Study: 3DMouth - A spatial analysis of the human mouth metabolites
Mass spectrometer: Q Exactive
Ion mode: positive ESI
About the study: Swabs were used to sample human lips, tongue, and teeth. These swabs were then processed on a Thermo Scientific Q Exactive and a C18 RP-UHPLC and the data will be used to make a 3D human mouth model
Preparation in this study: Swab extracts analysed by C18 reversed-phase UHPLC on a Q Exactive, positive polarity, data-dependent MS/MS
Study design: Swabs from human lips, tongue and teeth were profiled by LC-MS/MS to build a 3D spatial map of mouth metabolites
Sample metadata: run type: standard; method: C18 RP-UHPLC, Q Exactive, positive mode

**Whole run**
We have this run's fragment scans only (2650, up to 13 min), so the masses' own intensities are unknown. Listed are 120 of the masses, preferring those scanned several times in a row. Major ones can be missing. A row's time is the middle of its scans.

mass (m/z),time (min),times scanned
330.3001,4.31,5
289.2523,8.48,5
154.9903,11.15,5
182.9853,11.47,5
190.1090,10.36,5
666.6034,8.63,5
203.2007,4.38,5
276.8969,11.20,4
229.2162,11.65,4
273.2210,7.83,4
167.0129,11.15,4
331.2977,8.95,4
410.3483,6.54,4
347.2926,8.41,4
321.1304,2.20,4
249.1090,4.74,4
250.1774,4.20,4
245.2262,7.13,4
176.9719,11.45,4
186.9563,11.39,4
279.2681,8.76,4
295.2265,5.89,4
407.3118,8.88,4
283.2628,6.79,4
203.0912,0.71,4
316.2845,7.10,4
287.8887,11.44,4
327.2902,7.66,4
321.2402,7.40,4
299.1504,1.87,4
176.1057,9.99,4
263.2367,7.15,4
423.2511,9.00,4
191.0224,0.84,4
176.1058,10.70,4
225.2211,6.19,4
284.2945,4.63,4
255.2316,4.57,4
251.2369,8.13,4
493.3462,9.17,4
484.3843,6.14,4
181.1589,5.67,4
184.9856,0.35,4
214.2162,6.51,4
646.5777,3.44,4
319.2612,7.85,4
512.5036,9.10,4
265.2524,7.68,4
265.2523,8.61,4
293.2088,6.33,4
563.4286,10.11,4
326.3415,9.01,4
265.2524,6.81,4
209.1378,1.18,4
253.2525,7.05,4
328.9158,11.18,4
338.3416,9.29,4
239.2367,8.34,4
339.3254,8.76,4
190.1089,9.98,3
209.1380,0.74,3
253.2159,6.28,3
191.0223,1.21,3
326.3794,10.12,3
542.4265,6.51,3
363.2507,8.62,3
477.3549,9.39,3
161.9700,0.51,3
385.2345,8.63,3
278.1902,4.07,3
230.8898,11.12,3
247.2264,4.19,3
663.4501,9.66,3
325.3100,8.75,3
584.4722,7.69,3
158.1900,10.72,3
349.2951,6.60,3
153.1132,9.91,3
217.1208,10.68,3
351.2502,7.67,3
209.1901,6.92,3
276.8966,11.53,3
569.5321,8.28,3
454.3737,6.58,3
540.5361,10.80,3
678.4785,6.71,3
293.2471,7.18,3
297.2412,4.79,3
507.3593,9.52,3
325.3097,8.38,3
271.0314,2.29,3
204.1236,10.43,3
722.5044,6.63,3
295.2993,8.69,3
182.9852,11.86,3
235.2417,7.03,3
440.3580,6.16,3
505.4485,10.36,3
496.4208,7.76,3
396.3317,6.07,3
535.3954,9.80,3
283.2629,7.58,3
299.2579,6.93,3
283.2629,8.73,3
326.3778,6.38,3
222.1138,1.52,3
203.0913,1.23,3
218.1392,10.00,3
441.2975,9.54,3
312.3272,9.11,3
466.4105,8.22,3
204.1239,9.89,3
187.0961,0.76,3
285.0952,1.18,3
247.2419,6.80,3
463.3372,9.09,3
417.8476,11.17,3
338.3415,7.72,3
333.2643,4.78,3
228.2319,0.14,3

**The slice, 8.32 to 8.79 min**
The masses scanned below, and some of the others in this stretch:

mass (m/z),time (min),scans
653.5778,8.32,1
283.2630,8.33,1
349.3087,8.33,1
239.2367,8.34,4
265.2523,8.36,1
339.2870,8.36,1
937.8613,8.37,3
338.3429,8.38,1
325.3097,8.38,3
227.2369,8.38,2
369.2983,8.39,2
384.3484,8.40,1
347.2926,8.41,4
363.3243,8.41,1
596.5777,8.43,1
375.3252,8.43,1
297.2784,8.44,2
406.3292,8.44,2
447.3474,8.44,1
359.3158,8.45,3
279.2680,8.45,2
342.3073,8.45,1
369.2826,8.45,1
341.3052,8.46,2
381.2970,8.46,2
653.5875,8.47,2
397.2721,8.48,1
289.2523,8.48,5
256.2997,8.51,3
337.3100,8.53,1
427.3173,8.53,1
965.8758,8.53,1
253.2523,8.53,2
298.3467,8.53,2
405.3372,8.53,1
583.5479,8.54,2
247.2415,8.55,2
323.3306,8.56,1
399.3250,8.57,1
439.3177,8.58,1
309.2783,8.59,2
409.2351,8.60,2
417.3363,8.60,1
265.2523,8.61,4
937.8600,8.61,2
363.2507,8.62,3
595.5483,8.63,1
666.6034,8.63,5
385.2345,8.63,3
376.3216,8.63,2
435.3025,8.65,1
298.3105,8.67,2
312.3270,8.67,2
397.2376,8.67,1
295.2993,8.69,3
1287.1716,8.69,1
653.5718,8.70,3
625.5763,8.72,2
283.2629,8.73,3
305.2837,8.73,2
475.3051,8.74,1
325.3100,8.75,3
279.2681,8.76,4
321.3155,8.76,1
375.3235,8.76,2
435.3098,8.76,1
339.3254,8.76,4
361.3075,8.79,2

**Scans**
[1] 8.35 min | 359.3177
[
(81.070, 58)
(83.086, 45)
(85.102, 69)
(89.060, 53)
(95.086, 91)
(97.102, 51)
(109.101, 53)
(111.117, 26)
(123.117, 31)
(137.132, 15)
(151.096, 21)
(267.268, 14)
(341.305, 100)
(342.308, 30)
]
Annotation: Low-mass fragments fit 137.132 C10H17+, 111.117 C8H15+, 109.101 C8H13+, 97.102 C7H13+, 95.086 C7H11+, 89.060 C4H9O2+, 85.102 C6H13+, 83.086 C6H11+, 81.070 C6H9+.

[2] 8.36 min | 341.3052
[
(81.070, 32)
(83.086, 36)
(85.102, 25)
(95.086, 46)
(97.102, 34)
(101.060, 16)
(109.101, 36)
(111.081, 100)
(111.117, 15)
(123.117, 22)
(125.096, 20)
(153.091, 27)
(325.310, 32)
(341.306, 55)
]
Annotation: Composition C21H41O3+; not identified further.
Annotated peaks:
- m/z 81.070 C6H9+
- m/z 83.086 C6H11+
- m/z 85.102 C6H13+
- m/z 95.086 C7H11+
- m/z 97.102 C7H13+
- m/z 101.060 C5H9O2+
- m/z 109.101 C8H13+
- m/z 111.081 C7H11O+
- m/z 111.117 C8H15+
- m/z 125.096 C8H13O+
- m/z 153.091 C9H13O2+
- m/z 341.306 C21H41O3+ (precursor)

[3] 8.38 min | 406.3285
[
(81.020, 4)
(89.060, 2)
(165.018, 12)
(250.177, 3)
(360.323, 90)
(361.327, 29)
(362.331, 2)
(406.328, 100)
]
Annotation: Ion C23H45NNaO3+, likely [M+Na]+ of C23H45NO3; structure open. Another ion of the same compound would help confirm this.
Annotated peaks:
- m/z 360.323 C22H43NNaO+ loss of CH2O2
- m/z 406.328 C23H45NNaO3+ (precursor)

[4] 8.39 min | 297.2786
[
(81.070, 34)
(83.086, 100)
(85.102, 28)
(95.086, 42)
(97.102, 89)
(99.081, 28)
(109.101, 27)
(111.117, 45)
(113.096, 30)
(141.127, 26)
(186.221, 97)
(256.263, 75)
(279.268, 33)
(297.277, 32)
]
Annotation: Ion C19H37O2+, likely [M+H]+ of C19H36O2; structure open.
Annotated peaks:
- m/z 81.070 C6H9+
- m/z 83.086 C6H11+
- m/z 85.102 C6H13+
- m/z 95.086 C7H11+
- m/z 97.102 C7H13+
- m/z 99.081 C6H11O+
- m/z 109.101 C8H13+
- m/z 111.117 C8H15+
- m/z 113.096 C7H13O+
- m/z 141.127 C9H17O+
- m/z 279.268 C19H35O+ loss of H2O
- m/z 297.277 C19H37O2+ (precursor)

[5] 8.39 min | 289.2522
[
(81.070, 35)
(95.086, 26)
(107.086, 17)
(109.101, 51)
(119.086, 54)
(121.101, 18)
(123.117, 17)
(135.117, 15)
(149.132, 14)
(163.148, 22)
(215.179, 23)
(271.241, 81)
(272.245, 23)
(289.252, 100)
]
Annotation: Composition C20H33O+; not identified further.
Annotated peaks:
- m/z 81.070 C6H9+
- m/z 95.086 C7H11+
- m/z 107.086 C8H11+
- m/z 109.101 C8H13+
- m/z 119.086 C9H11+
- m/z 121.101 C9H13+
- m/z 135.117 C10H15+
- m/z 149.132 C11H17+
- m/z 163.148 C12H19+
- m/z 215.179 C16H23+ loss of C4H10O
- m/z 271.241 C20H31+ loss of H2O
- m/z 289.252 C20H33O+ (precursor)

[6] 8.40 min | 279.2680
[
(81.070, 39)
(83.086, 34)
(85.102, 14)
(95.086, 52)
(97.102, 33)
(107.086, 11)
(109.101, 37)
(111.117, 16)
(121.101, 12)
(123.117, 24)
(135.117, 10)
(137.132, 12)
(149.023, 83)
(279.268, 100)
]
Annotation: Elutes with scan 4, and together they fit one molecule, C19H36O2, as [M+H]+ there and [M+H-H2O]+ here. The ion is then C19H35O+.
Annotated peaks:
- m/z 81.070 C6H9+
- m/z 83.086 C6H11+
- m/z 85.102 C6H13+
- m/z 95.086 C7H11+
- m/z 97.102 C7H13+
- m/z 107.086 C8H11+
- m/z 109.101 C8H13+
- m/z 111.117 C8H15+
- m/z 121.101 C9H13+
- m/z 135.117 C10H15+
- m/z 137.132 C10H17+
- m/z 279.268 C19H35O+ (precursor)

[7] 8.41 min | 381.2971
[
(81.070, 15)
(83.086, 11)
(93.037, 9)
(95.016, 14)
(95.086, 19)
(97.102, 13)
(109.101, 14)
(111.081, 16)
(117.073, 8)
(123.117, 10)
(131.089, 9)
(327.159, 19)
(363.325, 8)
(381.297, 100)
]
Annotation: Likely the lipid MG 18:0 (C21H42O4, [M+Na]+). Another ion of the same compound would help confirm this.
Annotated peaks:
- m/z 81.070 C6H9+
- m/z 83.086 C6H11+
- m/z 95.086 C7H11+
- m/z 97.102 C7H13+
- m/z 109.101 C8H13+
- m/z 111.081 C7H11O+
- m/z 381.297 C21H42NaO4+ (precursor)

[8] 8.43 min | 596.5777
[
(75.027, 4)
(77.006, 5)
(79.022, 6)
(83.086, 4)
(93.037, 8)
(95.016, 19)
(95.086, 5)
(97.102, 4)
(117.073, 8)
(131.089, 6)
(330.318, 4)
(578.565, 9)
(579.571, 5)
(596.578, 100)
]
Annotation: Low-mass fragments fit 97.102 C7H13+, 95.086 C7H11+, 83.086 C6H11+.

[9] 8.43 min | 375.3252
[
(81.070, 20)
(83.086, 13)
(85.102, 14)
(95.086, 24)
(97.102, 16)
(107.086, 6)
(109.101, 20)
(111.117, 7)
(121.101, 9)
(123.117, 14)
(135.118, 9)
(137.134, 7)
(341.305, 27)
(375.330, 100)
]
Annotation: Low-mass fragments fit 121.101 C9H13+, 111.117 C8H15+, 109.101 C8H13+, 107.086 C8H11+, 97.102 C7H13+, 95.086 C7H11+, 85.102 C6H13+, 83.086 C6H11+, 81.070 C6H9+.

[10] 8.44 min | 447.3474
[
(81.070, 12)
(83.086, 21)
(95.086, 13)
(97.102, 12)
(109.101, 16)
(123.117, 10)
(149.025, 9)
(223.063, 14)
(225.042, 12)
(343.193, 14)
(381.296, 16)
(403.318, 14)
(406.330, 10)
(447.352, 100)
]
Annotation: Low-mass fragments fit 109.101 C8H13+, 97.102 C7H13+, 95.086 C7H11+, 83.086 C6H11+, 81.070 C6H9+.

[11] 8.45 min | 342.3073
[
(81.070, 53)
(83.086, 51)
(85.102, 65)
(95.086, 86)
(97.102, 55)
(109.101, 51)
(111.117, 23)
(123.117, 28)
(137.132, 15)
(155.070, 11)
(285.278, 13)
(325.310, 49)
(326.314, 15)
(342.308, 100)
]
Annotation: Tentative composition C21H41O3+. What was isolated is the M+1 isotope of that ion.

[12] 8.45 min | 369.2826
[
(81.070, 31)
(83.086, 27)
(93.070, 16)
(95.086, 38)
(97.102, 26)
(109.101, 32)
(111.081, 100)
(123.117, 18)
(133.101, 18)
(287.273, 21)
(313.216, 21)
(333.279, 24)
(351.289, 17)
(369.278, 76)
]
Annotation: Low-mass fragments fit 133.101 C10H13+, 111.081 C7H11O+, 109.101 C8H13+, 97.102 C7H13+, 95.086 C7H11+, 93.070 C7H9+, 83.086 C6H11+, 81.070 C6H9+. Tentative formulas, best first: C22H41O2S+, score 0.18.

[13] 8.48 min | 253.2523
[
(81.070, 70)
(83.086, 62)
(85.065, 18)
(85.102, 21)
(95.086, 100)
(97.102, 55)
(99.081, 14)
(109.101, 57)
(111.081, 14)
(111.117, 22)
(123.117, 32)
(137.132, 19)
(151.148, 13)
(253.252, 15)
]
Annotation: Composition C17H33O+; not identified further.
Candidates for C17H34O2 [M+H-H2O]+, with the chance of each:
- 0.09 5-hydroxyheptadecan-2-one, CCCCCCCCCCCCC(O)CCC(C)=O
- 0.05 2-hydroxyheptadecan-4-one, CCCCCCCCCCCCCC(=O)CC(C)O
- 0.86 something else
Annotated peaks:
- m/z 81.070 C6H9+
- m/z 83.086 C6H11+
- m/z 85.065 C5H9O+
- m/z 85.102 C6H13+
- m/z 95.086 C7H11+
- m/z 97.102 C7H13+
- m/z 99.081 C6H11O+
- m/z 109.101 C8H13+
- m/z 111.081 C7H11O+
- m/z 111.117 C8H15+
- m/z 137.132 C10H17+
- m/z 151.148 C11H19+
- m/z 253.252 C17H33O+ (precursor)

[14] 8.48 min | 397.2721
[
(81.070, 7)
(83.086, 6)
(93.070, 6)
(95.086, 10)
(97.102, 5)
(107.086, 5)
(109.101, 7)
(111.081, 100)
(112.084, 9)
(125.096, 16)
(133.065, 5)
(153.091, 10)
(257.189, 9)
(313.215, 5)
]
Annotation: Elutes with scan 7, and the two masses fit one molecule, C21H42O4, as [M+Na]+ there and [M+K]+ here. Going by this scan only: Low-mass fragments fit 125.096 C8H13O+, 111.081 C7H11O+, 109.101 C8H13+, 107.086 C8H11+, 95.086 C7H11+, 93.070 C7H9+, 83.086 C6H11+, 81.070 C6H9+. Tentative formulas, best first: C26H37O3+, score 0.20.

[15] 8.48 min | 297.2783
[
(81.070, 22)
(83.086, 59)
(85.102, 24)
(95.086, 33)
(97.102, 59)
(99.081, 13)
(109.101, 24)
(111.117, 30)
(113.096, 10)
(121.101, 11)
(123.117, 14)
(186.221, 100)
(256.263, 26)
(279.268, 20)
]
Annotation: Ion C19H37O2+, likely [M+H]+ of C19H36O2; structure open.
Annotated peaks:
- m/z 81.070 C6H9+
- m/z 83.086 C6H11+
- m/z 85.102 C6H13+
- m/z 95.086 C7H11+
- m/z 97.102 C7H13+
- m/z 99.081 C6H11O+
- m/z 109.101 C8H13+
- m/z 111.117 C8H15+
- m/z 113.096 C7H13O+
- m/z 121.101 C9H13+
- m/z 279.268 C19H35O+ loss of H2O

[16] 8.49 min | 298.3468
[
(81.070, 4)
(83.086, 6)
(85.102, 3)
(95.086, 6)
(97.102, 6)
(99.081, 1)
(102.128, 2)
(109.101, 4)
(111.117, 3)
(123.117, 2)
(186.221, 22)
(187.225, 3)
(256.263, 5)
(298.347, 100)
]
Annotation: Composition C20H44N+; not identified further. Class: Organonitrogen compounds. A better scan would help confirm this.
Annotated peaks:
- m/z 83.086 C6H11+
- m/z 85.102 C6H13+
- m/z 97.102 C7H13+
- m/z 102.128 C6H16N+
- m/z 111.117 C8H15+
- m/z 186.221 C12H28N+
- m/z 298.347 C20H44N+ (precursor)

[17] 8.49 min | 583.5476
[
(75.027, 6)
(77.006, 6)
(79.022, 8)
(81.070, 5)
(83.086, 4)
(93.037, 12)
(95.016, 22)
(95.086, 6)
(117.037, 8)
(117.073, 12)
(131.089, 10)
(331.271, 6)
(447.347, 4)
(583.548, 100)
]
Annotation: Tentative formulas, best first: C37H75O2S+, score 0.79. Top candidate: [M+H]+ of C37H74O2S. If C37H75O2S+: peaks explained: 131.089 C7H15S+, 117.073 C6H13S+, 117.037 C5H9OS+, 95.086 C7H11+, 95.016 C2H7O2S+, 93.037 C3H9OS+, 83.086 C6H11+, 81.070 C6H9+, 79.022 C2H7OS+, 77.006 C2H5OS+, 75.027 C3H7S+.

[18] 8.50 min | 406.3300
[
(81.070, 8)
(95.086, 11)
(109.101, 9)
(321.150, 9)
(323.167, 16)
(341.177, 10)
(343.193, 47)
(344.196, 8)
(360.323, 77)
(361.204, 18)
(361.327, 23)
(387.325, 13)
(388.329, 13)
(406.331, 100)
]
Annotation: Tentative composition C23H45NNaO3+. Another ion of the same compound would help confirm this.

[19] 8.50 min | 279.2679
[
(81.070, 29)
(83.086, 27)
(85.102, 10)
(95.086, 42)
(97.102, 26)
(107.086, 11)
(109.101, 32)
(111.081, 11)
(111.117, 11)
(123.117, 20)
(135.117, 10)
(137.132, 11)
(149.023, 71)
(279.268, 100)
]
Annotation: Appears at about the same time as scan 4, and the two masses fit one molecule, C19H36O2, as [M+H]+ there and [M+H-H2O]+ here. The ion is then C19H35O+.
Annotated peaks:
- m/z 81.070 C6H9+
- m/z 83.086 C6H11+
- m/z 85.102 C6H13+
- m/z 95.086 C7H11+
- m/z 97.102 C7H13+
- m/z 107.086 C8H11+
- m/z 109.101 C8H13+
- m/z 111.081 C7H11O+
- m/z 111.117 C8H15+
- m/z 135.117 C10H15+
- m/z 137.132 C10H17+
- m/z 279.268 C19H35O+ (precursor)

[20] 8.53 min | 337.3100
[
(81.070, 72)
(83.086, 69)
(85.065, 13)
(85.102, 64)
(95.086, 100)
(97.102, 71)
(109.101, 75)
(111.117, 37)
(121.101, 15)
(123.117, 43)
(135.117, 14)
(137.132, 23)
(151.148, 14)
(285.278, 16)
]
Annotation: Ion C22H41O2+, likely [M+H]+ of C22H40O2; structure open.
Annotated peaks:
- m/z 81.070 C6H9+
- m/z 83.086 C6H11+
- m/z 85.065 C5H9O+
- m/z 85.102 C6H13+
- m/z 95.086 C7H11+
- m/z 97.102 C7H13+
- m/z 109.101 C8H13+
- m/z 111.117 C8H15+
- m/z 121.101 C9H13+
- m/z 135.117 C10H15+
- m/z 137.132 C10H17+
- m/z 151.148 C11H19+
- m/z 285.278 C18H37O2+ loss of C4H4

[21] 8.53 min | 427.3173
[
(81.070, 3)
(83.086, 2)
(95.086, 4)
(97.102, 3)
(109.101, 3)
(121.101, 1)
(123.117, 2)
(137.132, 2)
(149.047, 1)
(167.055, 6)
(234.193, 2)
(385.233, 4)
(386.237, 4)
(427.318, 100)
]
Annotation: Low-mass fragments fit 137.132 C10H17+, 121.101 C9H13+, 109.101 C8H13+, 97.102 C7H13+, 95.086 C7H11+, 83.086 C6H11+, 81.070 C6H9+.

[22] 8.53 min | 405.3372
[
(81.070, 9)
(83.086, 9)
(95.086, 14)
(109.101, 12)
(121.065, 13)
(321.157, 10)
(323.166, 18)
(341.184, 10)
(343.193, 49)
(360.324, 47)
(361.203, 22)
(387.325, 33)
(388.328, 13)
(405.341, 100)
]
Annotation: Low-mass fragments fit 121.065 C8H9O+, 109.101 C8H13+, 95.086 C7H11+, 83.086 C6H11+, 81.070 C6H9+.

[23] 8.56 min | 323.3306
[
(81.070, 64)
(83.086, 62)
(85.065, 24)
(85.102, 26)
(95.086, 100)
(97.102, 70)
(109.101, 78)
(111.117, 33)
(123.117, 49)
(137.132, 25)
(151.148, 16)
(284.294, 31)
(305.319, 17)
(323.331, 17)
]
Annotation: Tentative composition C22H43O+.
Annotated peaks:
- m/z 81.070 C6H9+
- m/z 83.086 C6H11+
- m/z 85.065 C5H9O+
- m/z 85.102 C6H13+
- m/z 95.086 C7H11+
- m/z 97.102 C7H13+
- m/z 109.101 C8H13+
- m/z 111.117 C8H15+
- m/z 137.132 C10H17+
- m/z 151.148 C11H19+
- m/z 323.331 C22H43O+ (precursor)

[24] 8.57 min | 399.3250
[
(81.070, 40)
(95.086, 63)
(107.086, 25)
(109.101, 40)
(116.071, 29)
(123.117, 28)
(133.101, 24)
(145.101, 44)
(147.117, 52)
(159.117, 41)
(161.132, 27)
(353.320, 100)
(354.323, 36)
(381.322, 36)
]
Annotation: Neutral losses: CH2O2 to 353.320. Low-mass fragments fit 161.132 C12H17+, 159.117 C12H15+, 147.117 C11H15+, 145.101 C11H13+, 133.101 C10H13+, 116.071 C5H10NO2+, 109.101 C8H13+, 107.086 C8H11+, 95.086 C7H11+, 81.070 C6H9+.

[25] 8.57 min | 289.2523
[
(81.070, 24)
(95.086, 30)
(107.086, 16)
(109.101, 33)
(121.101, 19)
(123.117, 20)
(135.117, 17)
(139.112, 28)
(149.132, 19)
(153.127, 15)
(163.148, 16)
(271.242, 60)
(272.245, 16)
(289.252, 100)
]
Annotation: Composition C20H33O+; not identified further.
Annotated peaks:
- m/z 81.070 C6H9+
- m/z 95.086 C7H11+
- m/z 107.086 C8H11+
- m/z 109.101 C8H13+
- m/z 121.101 C9H13+
- m/z 135.117 C10H15+
- m/z 139.112 C9H15O+
- m/z 149.132 C11H17+
- m/z 153.127 C10H17O+
- m/z 163.148 C12H19+
- m/z 271.242 C20H31+ loss of H2O
- m/z 289.252 C20H33O+ (precursor)

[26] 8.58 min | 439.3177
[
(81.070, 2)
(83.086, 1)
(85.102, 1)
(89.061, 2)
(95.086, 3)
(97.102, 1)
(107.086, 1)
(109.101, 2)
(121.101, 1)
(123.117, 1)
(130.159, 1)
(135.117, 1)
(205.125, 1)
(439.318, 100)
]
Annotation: Tentative composition C27H44NaO3+.
Candidates for C27H44O3 [M+Na]+, with the chance of each:
- 0.25 Calcitriol, C=C1C(=CC=C2CCCC3(C)C2CCC3C(C)CCCC(C)(C)O)CC(O)CC1O
- 0.14 Secalciferol, C=C1CCC(O)CC1=CC=C1CCCC2(C)C1CCC2C(C)CCC(O)C(C)(C)O
- 0.07 3beta,26-dihydroxycholest-5-en-7-one, CC(CO)CCCC(C)C1CCC2C3C(=O)C=C4CC(O)CCC4(C)C3CCC12C
- 0.54 something else
Annotated peaks:
- m/z 81.070 C6H9+
- m/z 83.086 C6H11+
- m/z 85.102 C6H13+
- m/z 95.086 C7H11+
- m/z 107.086 C8H11+
- m/z 109.101 C8H13+
- m/z 121.101 C9H13+
- m/z 135.117 C10H15+
- m/z 439.318 C27H44NaO3+ (precursor)

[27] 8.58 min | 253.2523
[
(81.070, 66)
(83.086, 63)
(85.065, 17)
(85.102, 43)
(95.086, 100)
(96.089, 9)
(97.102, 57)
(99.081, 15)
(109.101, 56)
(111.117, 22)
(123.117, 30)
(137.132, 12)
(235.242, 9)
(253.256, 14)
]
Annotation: Composition C17H33O+; not identified further.
Candidates for C17H34O2 [M+H-H2O]+, with the chance of each:
- 0.09 5-hydroxyheptadecan-2-one, CCCCCCCCCCCCC(O)CCC(C)=O
- 0.05 2-hydroxyheptadecan-4-one, CCCCCCCCCCCCCC(=O)CC(C)O
- 0.86 something else
Annotated peaks:
- m/z 81.070 C6H9+
- m/z 83.086 C6H11+
- m/z 85.065 C5H9O+
- m/z 85.102 C6H13+
- m/z 95.086 C7H11+
- m/z 97.102 C7H13+
- m/z 99.081 C6H11O+
- m/z 109.101 C8H13+
- m/z 111.117 C8H15+
- m/z 137.132 C10H17+
- m/z 235.242 C17H31+ loss of H2O

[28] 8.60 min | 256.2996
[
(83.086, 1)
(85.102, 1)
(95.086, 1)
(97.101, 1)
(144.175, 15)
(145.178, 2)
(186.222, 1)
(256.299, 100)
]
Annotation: Composition C17H38N+; not identified further. Class: Organonitrogen compounds.
Annotated peaks:
- m/z 83.086 C6H11+
- m/z 85.102 C6H13+
- m/z 97.101 C7H13+
- m/z 144.175 C9H22N+
- m/z 186.222 C12H28N+ loss of C5H10
- m/z 256.299 C17H38N+ (precursor)

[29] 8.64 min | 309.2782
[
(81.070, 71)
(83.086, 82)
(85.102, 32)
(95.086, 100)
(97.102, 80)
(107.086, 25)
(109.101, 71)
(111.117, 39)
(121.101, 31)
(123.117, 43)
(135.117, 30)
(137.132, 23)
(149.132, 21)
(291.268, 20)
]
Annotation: C20H36O2, [M+H]+: FA 20:2 or an isomer (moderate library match).
Annotated peaks:
- m/z 81.070 C6H9+
- m/z 83.086 C6H11+
- m/z 85.102 C6H13+
- m/z 95.086 C7H11+
- m/z 97.102 C7H13+
- m/z 107.086 C8H11+
- m/z 109.101 C8H13+
- m/z 111.117 C8H15+
- m/z 121.101 C9H13+
- m/z 135.117 C10H15+
- m/z 137.132 C10H17+
- m/z 149.132 C11H17+
- m/z 291.268 C20H35O+ loss of H2O

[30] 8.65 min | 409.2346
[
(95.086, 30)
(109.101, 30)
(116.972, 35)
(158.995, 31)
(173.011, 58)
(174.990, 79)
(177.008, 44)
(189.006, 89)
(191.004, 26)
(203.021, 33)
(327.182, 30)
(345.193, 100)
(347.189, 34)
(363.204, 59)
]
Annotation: Probably not a sample metabolite as such: calcium adduct ion, CaC18H38N2O4Na+.

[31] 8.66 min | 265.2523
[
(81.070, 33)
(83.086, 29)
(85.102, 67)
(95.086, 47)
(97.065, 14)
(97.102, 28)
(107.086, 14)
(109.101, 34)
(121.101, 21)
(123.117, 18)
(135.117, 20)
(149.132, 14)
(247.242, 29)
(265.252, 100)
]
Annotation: Composition C18H33O+; not identified further.
Annotated peaks:
- m/z 81.070 C6H9+
- m/z 83.086 C6H11+
- m/z 85.102 C6H13+
- m/z 95.086 C7H11+
- m/z 97.065 C6H9O+
- m/z 97.102 C7H13+
- m/z 107.086 C8H11+
- m/z 109.101 C8H13+
- m/z 121.101 C9H13+
- m/z 135.117 C10H15+
- m/z 149.132 C11H17+
- m/z 247.242 C18H31+ loss of H2O
- m/z 265.252 C18H33O+ (precursor)

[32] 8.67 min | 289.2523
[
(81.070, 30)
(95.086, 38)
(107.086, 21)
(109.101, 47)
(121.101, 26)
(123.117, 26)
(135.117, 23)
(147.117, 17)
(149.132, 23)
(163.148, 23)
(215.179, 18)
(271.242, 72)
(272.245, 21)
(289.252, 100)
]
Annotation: Composition C20H33O+; not identified further.
Annotated peaks:
- m/z 81.070 C6H9+
- m/z 95.086 C7H11+
- m/z 107.086 C8H11+
- m/z 109.101 C8H13+
- m/z 121.101 C9H13+
- m/z 135.117 C10H15+
- m/z 147.117 C11H15+
- m/z 149.132 C11H17+
- m/z 163.148 C12H19+
- m/z 215.179 C16H23+ loss of C4H10O
- m/z 271.242 C20H31+ loss of H2O
- m/z 289.252 C20H33O+ (precursor)

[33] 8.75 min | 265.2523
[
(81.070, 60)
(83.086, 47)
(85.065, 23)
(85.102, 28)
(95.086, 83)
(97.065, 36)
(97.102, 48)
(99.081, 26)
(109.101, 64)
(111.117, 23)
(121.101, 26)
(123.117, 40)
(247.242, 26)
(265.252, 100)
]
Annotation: Composition C18H33O+; not identified further.
Annotated peaks:
- m/z 81.070 C6H9+
- m/z 83.086 C6H11+
- m/z 85.065 C5H9O+
- m/z 85.102 C6H13+
- m/z 95.086 C7H11+
- m/z 97.065 C6H9O+
- m/z 97.102 C7H13+
- m/z 99.081 C6H11O+
- m/z 109.101 C8H13+
- m/z 111.117 C8H15+
- m/z 121.101 C9H13+
- m/z 247.242 C18H31+ loss of H2O
- m/z 265.252 C18H33O+ (precursor)

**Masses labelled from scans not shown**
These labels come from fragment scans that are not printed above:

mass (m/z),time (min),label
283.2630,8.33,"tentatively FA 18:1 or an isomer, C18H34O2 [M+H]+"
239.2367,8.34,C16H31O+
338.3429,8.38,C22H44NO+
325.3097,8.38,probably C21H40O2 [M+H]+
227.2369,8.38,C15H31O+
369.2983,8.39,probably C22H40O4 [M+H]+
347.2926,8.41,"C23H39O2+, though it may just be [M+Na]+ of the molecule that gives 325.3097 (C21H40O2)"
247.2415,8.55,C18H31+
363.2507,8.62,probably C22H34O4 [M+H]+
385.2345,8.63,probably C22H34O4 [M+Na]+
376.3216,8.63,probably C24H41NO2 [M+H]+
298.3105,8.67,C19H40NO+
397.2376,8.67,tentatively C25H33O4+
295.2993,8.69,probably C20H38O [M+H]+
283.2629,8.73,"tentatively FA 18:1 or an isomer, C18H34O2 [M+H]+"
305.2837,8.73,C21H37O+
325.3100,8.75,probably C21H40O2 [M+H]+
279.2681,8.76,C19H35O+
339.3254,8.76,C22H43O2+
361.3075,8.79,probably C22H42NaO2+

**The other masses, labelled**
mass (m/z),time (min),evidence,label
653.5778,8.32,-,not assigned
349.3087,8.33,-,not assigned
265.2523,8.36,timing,probably [M+H-H2O]+ of the molecule that gives 283.2630 (tentatively FA 18:1 or an isomer)
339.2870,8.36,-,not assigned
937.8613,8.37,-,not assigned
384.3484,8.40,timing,probably [M+H]+ of the molecule that gives 406.3292 (C23H45NO3)
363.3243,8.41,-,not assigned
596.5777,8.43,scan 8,not assigned
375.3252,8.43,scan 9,not assigned
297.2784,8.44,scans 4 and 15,probably C19H36O2 [M+H]+
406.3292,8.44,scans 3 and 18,probably C23H45NO3 [M+Na]+
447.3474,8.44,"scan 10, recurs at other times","not assigned (perhaps background, or a peak's tail)"
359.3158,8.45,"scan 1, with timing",probably [M+H]+ of the molecule that gives 381.2970 (likely MG 18:0)
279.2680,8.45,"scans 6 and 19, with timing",probably [M+H-H2O]+ of the molecule that gives 297.2784 (C19H36O2)
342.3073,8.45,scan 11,perhaps an isotope peak of C21H41O3+
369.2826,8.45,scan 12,not assigned
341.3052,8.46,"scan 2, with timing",probably [M+H-H2O]+ of the molecule that gives 381.2970 (likely MG 18:0)
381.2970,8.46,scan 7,"likely MG 18:0, C21H42O4 [M+Na]+"
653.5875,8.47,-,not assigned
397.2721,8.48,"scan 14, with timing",probably [M+K]+ of the molecule that gives 381.2970 (likely MG 18:0)
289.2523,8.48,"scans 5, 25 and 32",C20H33O+
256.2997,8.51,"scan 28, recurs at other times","C17H38N+ (perhaps background, or a peak's tail)"
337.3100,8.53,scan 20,probably C22H40O2 [M+H]+
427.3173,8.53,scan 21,not assigned
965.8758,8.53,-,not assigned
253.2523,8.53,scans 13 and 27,C17H33O+
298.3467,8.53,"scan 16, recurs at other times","probably C20H44N+ (perhaps background, or a peak's tail)"
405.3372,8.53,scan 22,not assigned
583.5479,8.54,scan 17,not assigned
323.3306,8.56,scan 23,tentatively C22H43O+
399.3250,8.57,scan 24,not assigned
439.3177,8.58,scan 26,tentatively C27H44NaO3+
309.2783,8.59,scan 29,"tentatively FA 20:2 or an isomer, C20H36O2 [M+H]+"
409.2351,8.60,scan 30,probably a calcium adduct ion
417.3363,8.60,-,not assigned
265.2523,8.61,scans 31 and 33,C18H33O+
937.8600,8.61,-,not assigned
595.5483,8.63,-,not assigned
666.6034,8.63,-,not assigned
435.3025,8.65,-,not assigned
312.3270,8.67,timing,probably [M+NH4]+ of the molecule that gives 295.2993 (C20H38O)
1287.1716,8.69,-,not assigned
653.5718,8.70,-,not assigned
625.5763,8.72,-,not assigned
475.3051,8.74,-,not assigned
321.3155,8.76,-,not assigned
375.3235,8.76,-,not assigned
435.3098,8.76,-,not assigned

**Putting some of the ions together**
- At 8.33 min, 2 masses probably come from one molecule, tentatively FA 18:1 or an isomer (C18H34O2): 283.2630 [M+H]+ and 265.2523 [M+H-H2O]+.
- At 8.44 min, 2 masses probably come from one molecule, C19H36O2: 297.2784 [M+H]+ and 279.2680 [M+H-H2O]+.
- At 8.44 min, 2 masses probably come from one molecule, C23H45NO3: 406.3292 [M+Na]+ and 384.3484 [M+H]+.
- At 8.46 min, 4 masses probably come from one molecule, likely MG 18:0 (C21H42O4): 381.2970 [M+Na]+, 359.3158 [M+H]+, 397.2721 [M+K]+ and 341.3052 [M+H-H2O]+.
- At 8.69 min, 2 masses probably come from one molecule, C20H38O: 295.2993 [M+H]+ and 312.3270 [M+NH4]+.